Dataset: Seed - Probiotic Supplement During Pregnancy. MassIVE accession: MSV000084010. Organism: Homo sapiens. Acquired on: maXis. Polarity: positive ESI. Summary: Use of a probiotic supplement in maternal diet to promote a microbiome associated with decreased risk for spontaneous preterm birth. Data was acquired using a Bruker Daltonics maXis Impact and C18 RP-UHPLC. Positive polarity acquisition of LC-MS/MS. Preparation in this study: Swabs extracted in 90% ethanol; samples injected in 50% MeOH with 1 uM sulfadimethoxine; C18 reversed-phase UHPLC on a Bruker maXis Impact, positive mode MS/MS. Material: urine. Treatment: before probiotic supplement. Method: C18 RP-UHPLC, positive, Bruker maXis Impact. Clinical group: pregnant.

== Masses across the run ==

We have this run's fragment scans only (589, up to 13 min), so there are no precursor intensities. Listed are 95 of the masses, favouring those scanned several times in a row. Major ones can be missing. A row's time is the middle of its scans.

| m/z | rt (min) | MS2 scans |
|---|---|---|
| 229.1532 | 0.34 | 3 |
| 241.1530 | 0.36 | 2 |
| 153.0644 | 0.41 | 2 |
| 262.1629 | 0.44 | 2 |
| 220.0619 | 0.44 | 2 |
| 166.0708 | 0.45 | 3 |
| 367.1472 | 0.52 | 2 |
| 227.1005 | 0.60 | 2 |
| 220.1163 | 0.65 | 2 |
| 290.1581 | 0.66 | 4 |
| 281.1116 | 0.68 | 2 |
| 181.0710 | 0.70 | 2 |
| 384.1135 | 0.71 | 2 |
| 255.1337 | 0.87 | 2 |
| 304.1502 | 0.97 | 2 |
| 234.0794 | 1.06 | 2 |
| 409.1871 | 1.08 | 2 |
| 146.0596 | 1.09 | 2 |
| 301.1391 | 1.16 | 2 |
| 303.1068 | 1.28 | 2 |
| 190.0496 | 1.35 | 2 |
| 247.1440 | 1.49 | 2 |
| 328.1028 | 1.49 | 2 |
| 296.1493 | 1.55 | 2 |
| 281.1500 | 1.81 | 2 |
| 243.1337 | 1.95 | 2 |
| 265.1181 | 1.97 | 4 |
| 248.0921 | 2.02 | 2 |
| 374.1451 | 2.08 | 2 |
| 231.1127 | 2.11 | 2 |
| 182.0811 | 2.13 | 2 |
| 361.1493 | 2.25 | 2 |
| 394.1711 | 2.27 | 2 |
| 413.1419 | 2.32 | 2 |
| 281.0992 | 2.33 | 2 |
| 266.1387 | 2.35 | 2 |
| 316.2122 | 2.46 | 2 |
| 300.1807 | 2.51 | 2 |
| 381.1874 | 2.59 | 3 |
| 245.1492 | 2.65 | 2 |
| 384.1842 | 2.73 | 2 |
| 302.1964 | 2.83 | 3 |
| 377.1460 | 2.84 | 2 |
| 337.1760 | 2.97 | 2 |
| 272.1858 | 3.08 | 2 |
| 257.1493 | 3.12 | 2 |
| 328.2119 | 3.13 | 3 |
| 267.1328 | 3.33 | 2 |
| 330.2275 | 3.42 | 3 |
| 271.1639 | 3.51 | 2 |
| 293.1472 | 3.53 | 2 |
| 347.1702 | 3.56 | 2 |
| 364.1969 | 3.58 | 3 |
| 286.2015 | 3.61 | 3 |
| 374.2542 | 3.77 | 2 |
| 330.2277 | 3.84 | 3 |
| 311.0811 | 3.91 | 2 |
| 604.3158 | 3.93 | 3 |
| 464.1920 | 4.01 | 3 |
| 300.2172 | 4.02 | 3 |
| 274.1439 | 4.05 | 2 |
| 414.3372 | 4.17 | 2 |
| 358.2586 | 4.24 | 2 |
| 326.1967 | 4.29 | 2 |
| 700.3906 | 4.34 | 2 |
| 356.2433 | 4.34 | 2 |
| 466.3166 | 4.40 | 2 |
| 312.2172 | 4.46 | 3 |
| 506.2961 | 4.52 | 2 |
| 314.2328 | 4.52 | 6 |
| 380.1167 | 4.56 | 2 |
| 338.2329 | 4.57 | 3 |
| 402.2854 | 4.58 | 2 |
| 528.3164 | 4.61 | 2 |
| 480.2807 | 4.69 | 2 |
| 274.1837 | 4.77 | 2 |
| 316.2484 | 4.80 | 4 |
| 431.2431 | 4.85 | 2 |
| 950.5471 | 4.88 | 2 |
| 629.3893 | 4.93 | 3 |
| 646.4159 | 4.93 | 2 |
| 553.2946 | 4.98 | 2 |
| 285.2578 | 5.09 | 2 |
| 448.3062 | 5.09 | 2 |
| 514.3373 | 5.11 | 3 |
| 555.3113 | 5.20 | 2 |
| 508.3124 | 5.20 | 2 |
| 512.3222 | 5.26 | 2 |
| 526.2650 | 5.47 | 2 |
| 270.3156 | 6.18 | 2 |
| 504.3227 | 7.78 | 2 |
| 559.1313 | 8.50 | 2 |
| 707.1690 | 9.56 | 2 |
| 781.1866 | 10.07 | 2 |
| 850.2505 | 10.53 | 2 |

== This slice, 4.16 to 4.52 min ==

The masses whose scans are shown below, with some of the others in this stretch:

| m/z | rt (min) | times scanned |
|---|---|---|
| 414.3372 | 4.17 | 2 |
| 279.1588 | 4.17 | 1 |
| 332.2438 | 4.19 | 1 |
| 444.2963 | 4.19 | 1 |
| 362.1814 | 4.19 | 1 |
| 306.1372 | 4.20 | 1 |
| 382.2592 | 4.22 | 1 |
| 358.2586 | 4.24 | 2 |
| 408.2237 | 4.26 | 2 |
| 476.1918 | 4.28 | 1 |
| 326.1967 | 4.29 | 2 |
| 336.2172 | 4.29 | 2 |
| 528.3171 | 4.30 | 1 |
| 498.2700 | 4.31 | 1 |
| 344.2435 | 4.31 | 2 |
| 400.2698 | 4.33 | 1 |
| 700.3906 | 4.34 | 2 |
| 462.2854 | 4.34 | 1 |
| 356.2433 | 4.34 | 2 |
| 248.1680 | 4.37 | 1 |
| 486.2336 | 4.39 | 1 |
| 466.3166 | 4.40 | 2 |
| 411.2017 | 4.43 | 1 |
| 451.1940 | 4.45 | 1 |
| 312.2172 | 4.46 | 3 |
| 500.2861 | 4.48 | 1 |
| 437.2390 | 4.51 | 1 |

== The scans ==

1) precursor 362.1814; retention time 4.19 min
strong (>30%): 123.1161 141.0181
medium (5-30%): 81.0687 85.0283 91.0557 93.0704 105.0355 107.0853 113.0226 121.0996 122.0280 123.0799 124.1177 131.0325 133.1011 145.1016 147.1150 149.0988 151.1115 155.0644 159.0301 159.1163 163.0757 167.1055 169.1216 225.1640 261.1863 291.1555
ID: C16H28NO8+; most likely C16H24O8 as [M+NH4]+. No structure assigned. (p = 0.95).
Peak assignments:
- 81.0687 C6H9+
- 85.0283 C4H5O2+
- 93.0704 C7H9+
- 107.0853 C8H11+
- 113.0226 C5H5O3+
- 123.0799 C8H11O+
- 123.1161 C9H15+
- 133.1011 C10H13+
- 141.0181 C6H5O4+
- 145.1016 C11H13+
- 151.1115 C10H15O+
- 159.0301 C9H5NO2+•
- 159.1163 C12H15+
- 163.0757 C10H11O2+
- 167.1055 C10H15O2+ (loss of C6H13NO6)
- 169.1216 C10H17O2+ (loss of C6H11NO6)

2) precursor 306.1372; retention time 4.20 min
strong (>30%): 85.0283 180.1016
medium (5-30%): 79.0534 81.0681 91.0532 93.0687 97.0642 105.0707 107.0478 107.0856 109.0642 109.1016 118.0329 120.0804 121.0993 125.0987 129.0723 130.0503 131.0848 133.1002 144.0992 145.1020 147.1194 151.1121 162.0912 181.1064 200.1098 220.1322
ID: C13H24NO5S+; most likely C13H23NO5S as [M+H]+. No structure assigned. A better scan would help confirm this. (p = 0.81).
Peak assignments:
- 79.0534 C6H7+
- 85.0283 C4H5O2+
- 91.0532 C7H7+
- 93.0687 C7H9+
- 97.0642 C6H9O+
- 107.0856 C8H11+ (loss of C5H13NO5S)
- 109.0642 C7H9O+ (loss of C6H15NO4S)
- 109.1016 C8H13+ (loss of C5H11NO5S)
- 120.0804 C8H10N+
- 129.0723 C7H13S+ (loss of C6H11NO5)
- 130.0503 C5H8NO3+ (loss of C8H16O2S)
- 131.0848 C10H11+
- 133.1002 C10H13+
- 147.1194 C8H19S+ (loss of C5H5NO5)
- 151.1121 C10H15O+ (loss of C3H9NO4S)
- 162.0912 C10H12NO+
- 180.1016 C10H14NO2+
- 200.1098 C10H18NOS+ (loss of C3H6O4)
- 220.1322 C13H18NO2+

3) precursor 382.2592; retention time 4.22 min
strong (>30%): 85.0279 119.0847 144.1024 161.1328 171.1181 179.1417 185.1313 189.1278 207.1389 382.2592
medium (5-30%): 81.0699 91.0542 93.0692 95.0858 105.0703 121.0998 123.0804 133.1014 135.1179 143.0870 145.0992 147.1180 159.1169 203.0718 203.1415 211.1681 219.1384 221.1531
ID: Fragments are those of a acylcarnitine. Mass fits CAR 14:3;O, C21H35NO5, as [M+H]+. The places of the oxygens and of any double bond are not determined.
Peak assignments:
- 81.0699 C6H9+
- 85.0279 C4H5O2+
- 91.0542 C7H7+
- 93.0692 C7H9+
- 95.0858 C7H11+
- 105.0703 C8H9+
- 119.0847 C9H11+
- 123.0804 C8H11O+
- 133.1014 C10H13+
- 144.1024 C7H14NO2+
- 159.1169 C12H15+
- 161.1328 C12H17+
- 179.1417 C12H19O+
- 185.1313 C14H17+
- 189.1278 C13H17O+ (loss of C8H19NO4)
- 203.1415 C14H19O+ (loss of C7H17NO4)
- 211.1681 C13H23O2+ (loss of C8H13NO3)
- 219.1384 C14H19O2+ (loss of C7H17NO3)
- 221.1531 C14H21O2+ (loss of C7H15NO3)
- 382.2592 C21H36NO5+ (precursor)

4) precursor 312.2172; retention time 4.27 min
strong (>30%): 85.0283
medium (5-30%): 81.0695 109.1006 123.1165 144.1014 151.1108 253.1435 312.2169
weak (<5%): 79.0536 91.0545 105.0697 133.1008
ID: Fragments are those of a acylcarnitine. Mass fits CAR 10:2, C17H29NO4, as [M+H]+.
Peak assignments:
- 81.0695 C6H9+
- 85.0283 C4H5O2+
- 109.1006 C8H13+
- 123.1165 C9H15+ (loss of C8H15NO4)
- 144.1014 C7H14NO2+ (loss of C10H16O2)
- 151.1108 C10H15O+ (loss of C7H15NO3)
- 253.1435 C14H21O4+ (loss of C3H9N)
- 312.2169 C17H30NO4+ (precursor)

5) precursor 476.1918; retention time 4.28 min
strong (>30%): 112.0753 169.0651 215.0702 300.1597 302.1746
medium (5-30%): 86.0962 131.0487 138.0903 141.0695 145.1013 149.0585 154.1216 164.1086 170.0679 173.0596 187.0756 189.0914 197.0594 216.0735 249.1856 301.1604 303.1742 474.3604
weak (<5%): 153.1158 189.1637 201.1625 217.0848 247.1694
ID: Tentative composition C24H30NO9+. (p = 0.59).
Peak assignments:
- 86.0962 C5H12N+
- 112.0753 C6H10NO+
- 131.0487 C9H7O+
- 138.0903 C8H12NO+
- 141.0695 C11H9+
- 145.1013 C11H13+
- 149.0585 C9H9O2+
- 154.1216 C9H16NO+
- 169.0651 C12H9O+
- 173.0596 C11H9O2+
- 187.0756 C12H11O2+
- 189.0914 C12H13O2+
- 189.1637 C14H21+
- 197.0594 C13H9O2+
- 201.1625 C15H21+
- 215.0702 C13H11O3+
- 217.0848 C13H13O3+
- 247.1694 C16H23O2+
- 249.1856 C16H25O2+
- 300.1597 C18H22NO3+ (loss of C6H8O6)
- 302.1746 C18H24NO3+ (loss of C6H6O6)
- 303.1742 C22H23O+ (loss of C2H7NO8)

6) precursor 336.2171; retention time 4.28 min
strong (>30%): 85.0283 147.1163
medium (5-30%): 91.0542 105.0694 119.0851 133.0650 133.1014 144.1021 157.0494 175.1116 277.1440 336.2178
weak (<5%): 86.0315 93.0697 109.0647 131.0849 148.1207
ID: Tentatively the lipid CAR 12:4 (C19H29NO4, [M+H]+). (p = 0.63).
Peak assignments:
- 85.0283 C4H5O2+
- 91.0542 C7H7+
- 105.0694 C8H9+
- 119.0851 C9H11+
- 131.0849 C10H11+
- 133.0650 C9H9O+
- 133.1014 C10H13+
- 144.1021 C7H14NO2+ (loss of C12H16O2)
- 147.1163 C11H15+ (loss of C8H15NO4)
- 157.0494 C7H9O4+ (loss of C12H21N)
- 175.1116 C12H15O+ (loss of C7H15NO3)
- 277.1440 C16H21O4+ (loss of C3H9N)
- 336.2178 C19H30NO4+ (precursor)

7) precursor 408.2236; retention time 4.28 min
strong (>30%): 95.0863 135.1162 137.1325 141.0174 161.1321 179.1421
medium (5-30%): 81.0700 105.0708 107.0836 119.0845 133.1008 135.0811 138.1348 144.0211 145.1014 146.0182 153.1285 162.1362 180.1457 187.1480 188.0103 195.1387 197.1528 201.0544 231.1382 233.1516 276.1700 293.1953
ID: C18H34NO9+; most likely C18H30O9 as [M+NH4]+. No structure assigned. (p = 0.91).
Peak assignments:
- 81.0700 C6H9+
- 119.0845 C9H11+
- 133.1008 C10H13+
- 135.0811 C9H11O+
- 135.1162 C10H15+
- 137.1325 C10H17+
- 141.0174 C6H5O4+
- 145.1014 C11H13+
- 161.1321 C12H17+
- 179.1421 C12H19O+
- 187.1480 C14H19+
- 197.1528 C12H21O2+
- 201.0544 C12H9O3+
- 231.1382 C15H19O2+
- 293.1953 C14H29O6+ (loss of C4H5NO3)

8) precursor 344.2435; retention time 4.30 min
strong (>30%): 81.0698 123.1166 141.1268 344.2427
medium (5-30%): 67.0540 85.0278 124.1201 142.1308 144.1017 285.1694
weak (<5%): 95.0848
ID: C18H34NO5+; most likely C18H33NO5 as [M+H]+. No structure assigned. (p = 0.85).
Peak assignments:
- 67.0540 C5H7+
- 81.0698 C6H9+
- 85.0278 C4H5O2+
- 123.1166 C9H15+
- 141.1268 C9H17O+
- 144.1017 C7H14NO2+
- 285.1694 C15H25O5+ (loss of C3H9N)
- 344.2427 C18H34NO5+ (precursor)

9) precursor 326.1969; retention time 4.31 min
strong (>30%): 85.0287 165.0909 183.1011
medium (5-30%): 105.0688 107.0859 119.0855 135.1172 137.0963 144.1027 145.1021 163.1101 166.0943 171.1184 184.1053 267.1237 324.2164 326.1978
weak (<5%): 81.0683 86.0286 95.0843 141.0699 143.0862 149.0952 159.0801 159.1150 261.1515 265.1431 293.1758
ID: Lipid: CAR 10:3;O (C17H27NO5, [M+H]+). Only the carbons, unsaturation and extra oxygens of the chain are known.
Peak assignments:
- 85.0287 C4H5O2+
- 105.0688 C8H9+
- 107.0859 C8H11+
- 119.0855 C9H11+
- 135.1172 C10H15+ (loss of C7H13NO5)
- 137.0963 C9H13O+ (loss of C8H15NO4)
- 141.0699 C11H9+
- 143.0862 C11H11+
- 149.0952 C10H13O+ (loss of C7H15NO4)
- 159.0801 C11H11O+
- 165.0909 C10H13O2+ (loss of C7H15NO3)
- 183.1011 C10H15O3+ (loss of C7H13NO2)
- 326.1978 C17H28NO5+ (precursor)

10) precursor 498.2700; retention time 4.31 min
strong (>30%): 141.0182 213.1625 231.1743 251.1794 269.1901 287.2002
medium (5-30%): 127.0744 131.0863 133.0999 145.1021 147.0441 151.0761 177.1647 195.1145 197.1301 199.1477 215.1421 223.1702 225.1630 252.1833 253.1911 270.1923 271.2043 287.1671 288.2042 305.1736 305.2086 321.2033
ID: C25H40NO9+; most likely C25H36O9 as [M+NH4]+. No structure assigned. (p = 0.88). Class: Steroids and steroid derivatives.
Peak assignments:
- 127.0744 C7H11O2+
- 141.0182 C6H5O4+
- 147.0441 C9H7O2+
- 199.1477 C15H19+
- 213.1625 C16H21+
- 215.1421 C15H19O+
- 225.1630 C17H21+
- 231.1743 C16H23O+
- 251.1794 C19H23+
- 269.1901 C19H25O+
- 271.2043 C19H27O+
- 287.2002 C19H27O2+
- 305.1736 C18H25O4+ (loss of C7H15NO5)
- 305.2086 C19H29O3+ (loss of C6H11NO6)
Chance of each structure for C25H36O9 [M+NH4]+:
- 11-Oxo-androsterone glucuronide, CC12CC(=O)C3C(CCC4CC(OC5OC(C(=O)O)C(O)C(O)C5O)CCC43C)C1CCC2=O, p=0.10
- other, p=0.90

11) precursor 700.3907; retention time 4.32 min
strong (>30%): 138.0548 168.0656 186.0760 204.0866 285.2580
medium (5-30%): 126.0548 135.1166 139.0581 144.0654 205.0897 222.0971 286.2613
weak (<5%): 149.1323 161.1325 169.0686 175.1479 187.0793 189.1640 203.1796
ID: Composition C35H58NO13+; not identified further. (p = 0.92). Class: Steroids and steroid derivatives.
Peak assignments:
- 126.0548 C6H8NO2+
- 135.1166 C10H15+
- 138.0548 C7H8NO2+
- 144.0654 C6H10NO3+
- 168.0656 C8H10NO3+
- 186.0760 C8H12NO4+
- 189.1640 C14H21+
- 204.0866 C8H14NO5+
- 222.0971 C8H16NO6+
- 285.2580 C21H33+

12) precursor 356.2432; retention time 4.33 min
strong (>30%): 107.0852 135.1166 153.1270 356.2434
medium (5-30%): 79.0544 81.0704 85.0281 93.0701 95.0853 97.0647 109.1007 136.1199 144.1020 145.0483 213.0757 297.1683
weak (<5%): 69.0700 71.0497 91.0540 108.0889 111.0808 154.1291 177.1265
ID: C19H34NO5+; most likely C19H33NO5 as [M+H]+. No structure assigned. (p = 0.71).
Peak assignments:
- 71.0497 C4H7O+
- 79.0544 C6H7+
- 81.0704 C6H9+
- 85.0281 C4H5O2+
- 91.0540 C7H7+
- 93.0701 C7H9+
- 95.0853 C7H11+
- 97.0647 C6H9O+
- 107.0852 C8H11+
- 109.1007 C8H13+
- 111.0808 C7H11O+
- 135.1166 C10H15+
- 144.1020 C7H14NO2+
- 145.0483 C6H9O4+
- 153.1270 C10H17O+
- 177.1265 C12H17O+ (loss of C7H17NO4)
- 213.0757 C10H13O5+ (loss of C9H21N)
- 297.1683 C16H25O5+ (loss of C3H9N)
- 356.2434 C19H34NO5+ (precursor)

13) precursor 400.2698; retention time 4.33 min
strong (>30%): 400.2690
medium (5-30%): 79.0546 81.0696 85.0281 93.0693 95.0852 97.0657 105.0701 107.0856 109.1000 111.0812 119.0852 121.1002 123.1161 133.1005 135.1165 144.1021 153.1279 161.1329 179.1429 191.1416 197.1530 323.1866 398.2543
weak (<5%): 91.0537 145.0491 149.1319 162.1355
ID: Level 3: CAR 14:2;O2 | C21H37NO6 | [M+H]+. The places of the oxygens and of any double bond are not determined.
Peak assignments:
- 79.0546 C6H7+
- 81.0696 C6H9+
- 85.0281 C4H5O2+
- 91.0537 C7H7+
- 93.0693 C7H9+
- 95.0852 C7H11+
- 105.0701 C8H9+
- 107.0856 C8H11+
- 109.1000 C8H13+
- 111.0812 C7H11O+
- 119.0852 C9H11+
- 121.1002 C9H13+
- 123.1161 C9H15+
- 133.1005 C10H13+
- 135.1165 C10H15+
- 144.1021 C7H14NO2+
- 145.0491 C6H9O4+
- 149.1319 C11H17+
- 153.1279 C10H17O+
- 161.1329 C12H17+
- 179.1429 C12H19O+
- 191.1416 C13H19O+
- 197.1530 C12H21O2+
- 400.2690 C21H38NO6+ (precursor)

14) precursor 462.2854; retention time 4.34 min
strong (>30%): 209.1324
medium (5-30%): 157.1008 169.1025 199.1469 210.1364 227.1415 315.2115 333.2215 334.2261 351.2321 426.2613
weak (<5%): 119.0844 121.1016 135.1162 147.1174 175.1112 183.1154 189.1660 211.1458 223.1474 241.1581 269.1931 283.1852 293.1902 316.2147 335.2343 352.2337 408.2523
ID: C26H40NO6+; most likely C26H39NO6 as [M+H]+. No structure assigned. (p = 0.77). Class: Steroids and steroid derivatives.
Peak assignments:
- 119.0844 C9H11+
- 121.1016 C9H13+
- 147.1174 C11H15+
- 157.1008 C12H13+
- 175.1112 C12H15O+
- 199.1469 C15H19+
- 209.1324 C16H17+
- 223.1474 C17H19+
- 227.1415 C16H19O+
- 315.2115 C24H27+
- 333.2215 C24H29O+
- 351.2321 C24H31O2+
- 408.2523 C26H34NO3+ (loss of 3 H2O)
- 426.2613 C26H36NO4+ (loss of 2 H2O)
Chance of each structure for C26H39NO6 [M+H]+:
- CC(CCC(=O)NCC(=O)O)C1CCC2C3C(O)CC4=CC(=O)CCC4(C)C3CC(O)C12C (in silico), p=0.10
- other, p=0.90

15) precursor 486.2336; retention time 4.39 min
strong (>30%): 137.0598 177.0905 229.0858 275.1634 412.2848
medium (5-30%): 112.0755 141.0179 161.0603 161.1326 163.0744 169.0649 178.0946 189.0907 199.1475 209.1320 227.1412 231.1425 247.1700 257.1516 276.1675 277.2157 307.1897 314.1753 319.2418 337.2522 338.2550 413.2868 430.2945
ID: C23H36NO10+; most likely C23H32O10 as [M+NH4]+. No structure assigned. (p = 0.72).
Peak assignments:
- 137.0598 C8H9O2+
- 141.0179 C6H5O4+
- 161.0603 C10H9O2+
- 161.1326 C12H17+
- 163.0744 C10H11O2+
- 169.0649 C12H9O+
- 177.0905 C11H13O2+
- 189.0907 C12H13O2+
- 199.1475 C15H19+
- 209.1320 C16H17+
- 229.0858 C14H13O3+
- 247.1700 C16H23O2+
- 257.1516 C17H21O2+
- 275.1634 C17H23O3+
- 277.2157 C18H29O2+
- 307.1897 C18H27O4+ (loss of C5H9NO6)

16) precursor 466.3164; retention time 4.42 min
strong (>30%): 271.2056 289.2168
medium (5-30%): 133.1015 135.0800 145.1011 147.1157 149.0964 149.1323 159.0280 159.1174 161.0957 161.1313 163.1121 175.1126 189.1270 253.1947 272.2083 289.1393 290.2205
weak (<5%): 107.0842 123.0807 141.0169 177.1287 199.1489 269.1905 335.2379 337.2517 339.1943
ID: Tentative composition C26H44NO6+. (p = 0.76).
Peak assignments:
- 123.0807 C8H11O+
- 133.1015 C10H13+
- 135.0800 C9H11O+
- 141.0169 C6H5O4+
- 145.1011 C11H13+
- 147.1157 C11H15+
- 149.0964 C10H13O+
- 149.1323 C11H17+
- 159.0280 C6H7O5+
- 159.1174 C12H15+
- 161.0957 C11H13O+
- 161.1313 C12H17+
- 163.1121 C11H15O+
- 189.1270 C13H17O+
- 253.1947 C19H25+
- 271.2056 C19H27O+ (loss of C7H17NO5)
- 289.2168 C19H29O2+ (loss of C7H15NO4)
- 335.2379 C24H31O+
- 337.2517 C24H33O+

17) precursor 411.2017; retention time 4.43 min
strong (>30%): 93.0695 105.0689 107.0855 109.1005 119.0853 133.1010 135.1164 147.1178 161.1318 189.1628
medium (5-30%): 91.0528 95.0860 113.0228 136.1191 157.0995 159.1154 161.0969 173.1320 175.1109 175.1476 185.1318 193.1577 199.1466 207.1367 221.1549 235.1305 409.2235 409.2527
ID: Tentative composition C21H31O8+. (p = 0.81).
Peak assignments:
- 93.0695 C7H9+
- 95.0860 C7H11+
- 105.0689 C8H9+
- 107.0855 C8H11+
- 109.1005 C8H13+
- 113.0228 C5H5O3+
- 119.0853 C9H11+
- 133.1010 C10H13+
- 135.1164 C10H15+
- 161.1318 C12H17+
- 173.1320 C13H17+
- 175.1109 C12H15O+
- 175.1476 C13H19+
- 185.1318 C14H17+
- 189.1628 C14H21+
- 193.1577 C13H21O+
- 199.1466 C15H19+
- 207.1367 C13H19O2+

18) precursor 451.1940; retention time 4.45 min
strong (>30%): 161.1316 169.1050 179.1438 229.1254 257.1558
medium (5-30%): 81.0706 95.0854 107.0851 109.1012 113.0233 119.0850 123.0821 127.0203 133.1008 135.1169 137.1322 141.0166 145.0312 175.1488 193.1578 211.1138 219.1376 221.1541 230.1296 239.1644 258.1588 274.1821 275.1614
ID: Composition C21H32NaO9+; not identified further. A better scan would help confirm this.

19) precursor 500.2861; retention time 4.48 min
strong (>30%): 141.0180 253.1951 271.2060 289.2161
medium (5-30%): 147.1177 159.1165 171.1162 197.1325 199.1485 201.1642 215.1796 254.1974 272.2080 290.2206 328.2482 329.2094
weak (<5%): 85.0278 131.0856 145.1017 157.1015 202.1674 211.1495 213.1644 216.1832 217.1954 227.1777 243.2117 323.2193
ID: C25H42NO9+; most likely C25H38O9 as [M+NH4]+. No structure assigned. A better scan would help confirm this. (p = 0.82).
Peak assignments:
- 85.0278 C4H5O2+
- 131.0856 C10H11+
- 141.0180 C6H5O4+
- 145.1017 C11H13+
- 157.1015 C12H13+
- 159.1165 C12H15+
- 171.1162 C13H15+
- 197.1325 C15H17+
- 199.1485 C15H19+
- 201.1642 C15H21+
- 213.1644 C16H21+
- 215.1796 C16H23+
- 217.1954 C16H25+
- 227.1777 C17H23+
- 253.1951 C19H25+
- 271.2060 C19H27O+
- 289.2161 C19H29O2+
- 323.2193 C19H31O4+ (loss of C6H11NO5)
- 328.2482 C18H34NO4+ (loss of C7H8O5)
Chance of each structure for C25H38O9 [M+NH4]+:
- 11-beta-hydroxyandrosterone-3-glucuronide, CC12CC(O)C3C(CCC4CC(OC5OC(C(=O)O)C(O)C(O)C5O)CCC43C)C1CCC2=O, p=0.19
- other, p=0.81

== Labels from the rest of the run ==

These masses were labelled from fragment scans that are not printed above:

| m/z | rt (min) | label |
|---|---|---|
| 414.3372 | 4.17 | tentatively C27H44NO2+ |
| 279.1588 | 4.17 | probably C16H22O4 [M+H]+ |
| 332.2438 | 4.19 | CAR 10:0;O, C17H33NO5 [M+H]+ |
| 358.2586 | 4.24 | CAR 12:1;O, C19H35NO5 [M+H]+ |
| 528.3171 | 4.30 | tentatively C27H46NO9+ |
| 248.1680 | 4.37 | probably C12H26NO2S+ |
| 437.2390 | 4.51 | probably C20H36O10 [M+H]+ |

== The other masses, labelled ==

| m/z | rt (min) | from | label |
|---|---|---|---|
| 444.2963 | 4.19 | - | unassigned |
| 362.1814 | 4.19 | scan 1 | probably C16H24O8 [M+NH4]+ |
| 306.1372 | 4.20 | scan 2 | probably C13H23NO5S [M+H]+ |
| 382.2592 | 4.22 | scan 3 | CAR 14:3;O, C21H35NO5 [M+H]+ |
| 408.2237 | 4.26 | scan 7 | probably C18H30O9 [M+NH4]+ |
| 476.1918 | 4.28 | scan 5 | tentatively C24H30NO9+ |
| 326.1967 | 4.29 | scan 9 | CAR 10:3;O, C17H27NO5 [M+H]+ |
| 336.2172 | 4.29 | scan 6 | tentatively CAR 12:4, C19H29NO4 [M+H]+ |
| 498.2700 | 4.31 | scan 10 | probably C25H36O9 [M+NH4]+ |
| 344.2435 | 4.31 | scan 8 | probably C18H33NO5 [M+H]+ |
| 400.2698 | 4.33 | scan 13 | CAR 14:2;O2, C21H37NO6 [M+H]+ |
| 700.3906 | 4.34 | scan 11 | C35H58NO13+ |
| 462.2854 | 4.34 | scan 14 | probably C26H39NO6 [M+H]+ |
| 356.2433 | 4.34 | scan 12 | probably C19H33NO5 [M+H]+ |
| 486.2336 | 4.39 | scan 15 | probably C23H32O10 [M+NH4]+ |
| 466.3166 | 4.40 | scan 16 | tentatively C26H44NO6+ |
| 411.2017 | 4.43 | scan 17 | tentatively C21H31O8+ |
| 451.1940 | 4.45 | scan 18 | probably C21H32NaO9+ |
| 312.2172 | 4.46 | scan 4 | CAR 10:2, C17H29NO4 [M+H]+ |
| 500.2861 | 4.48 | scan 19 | probably C25H38O9 [M+NH4]+ |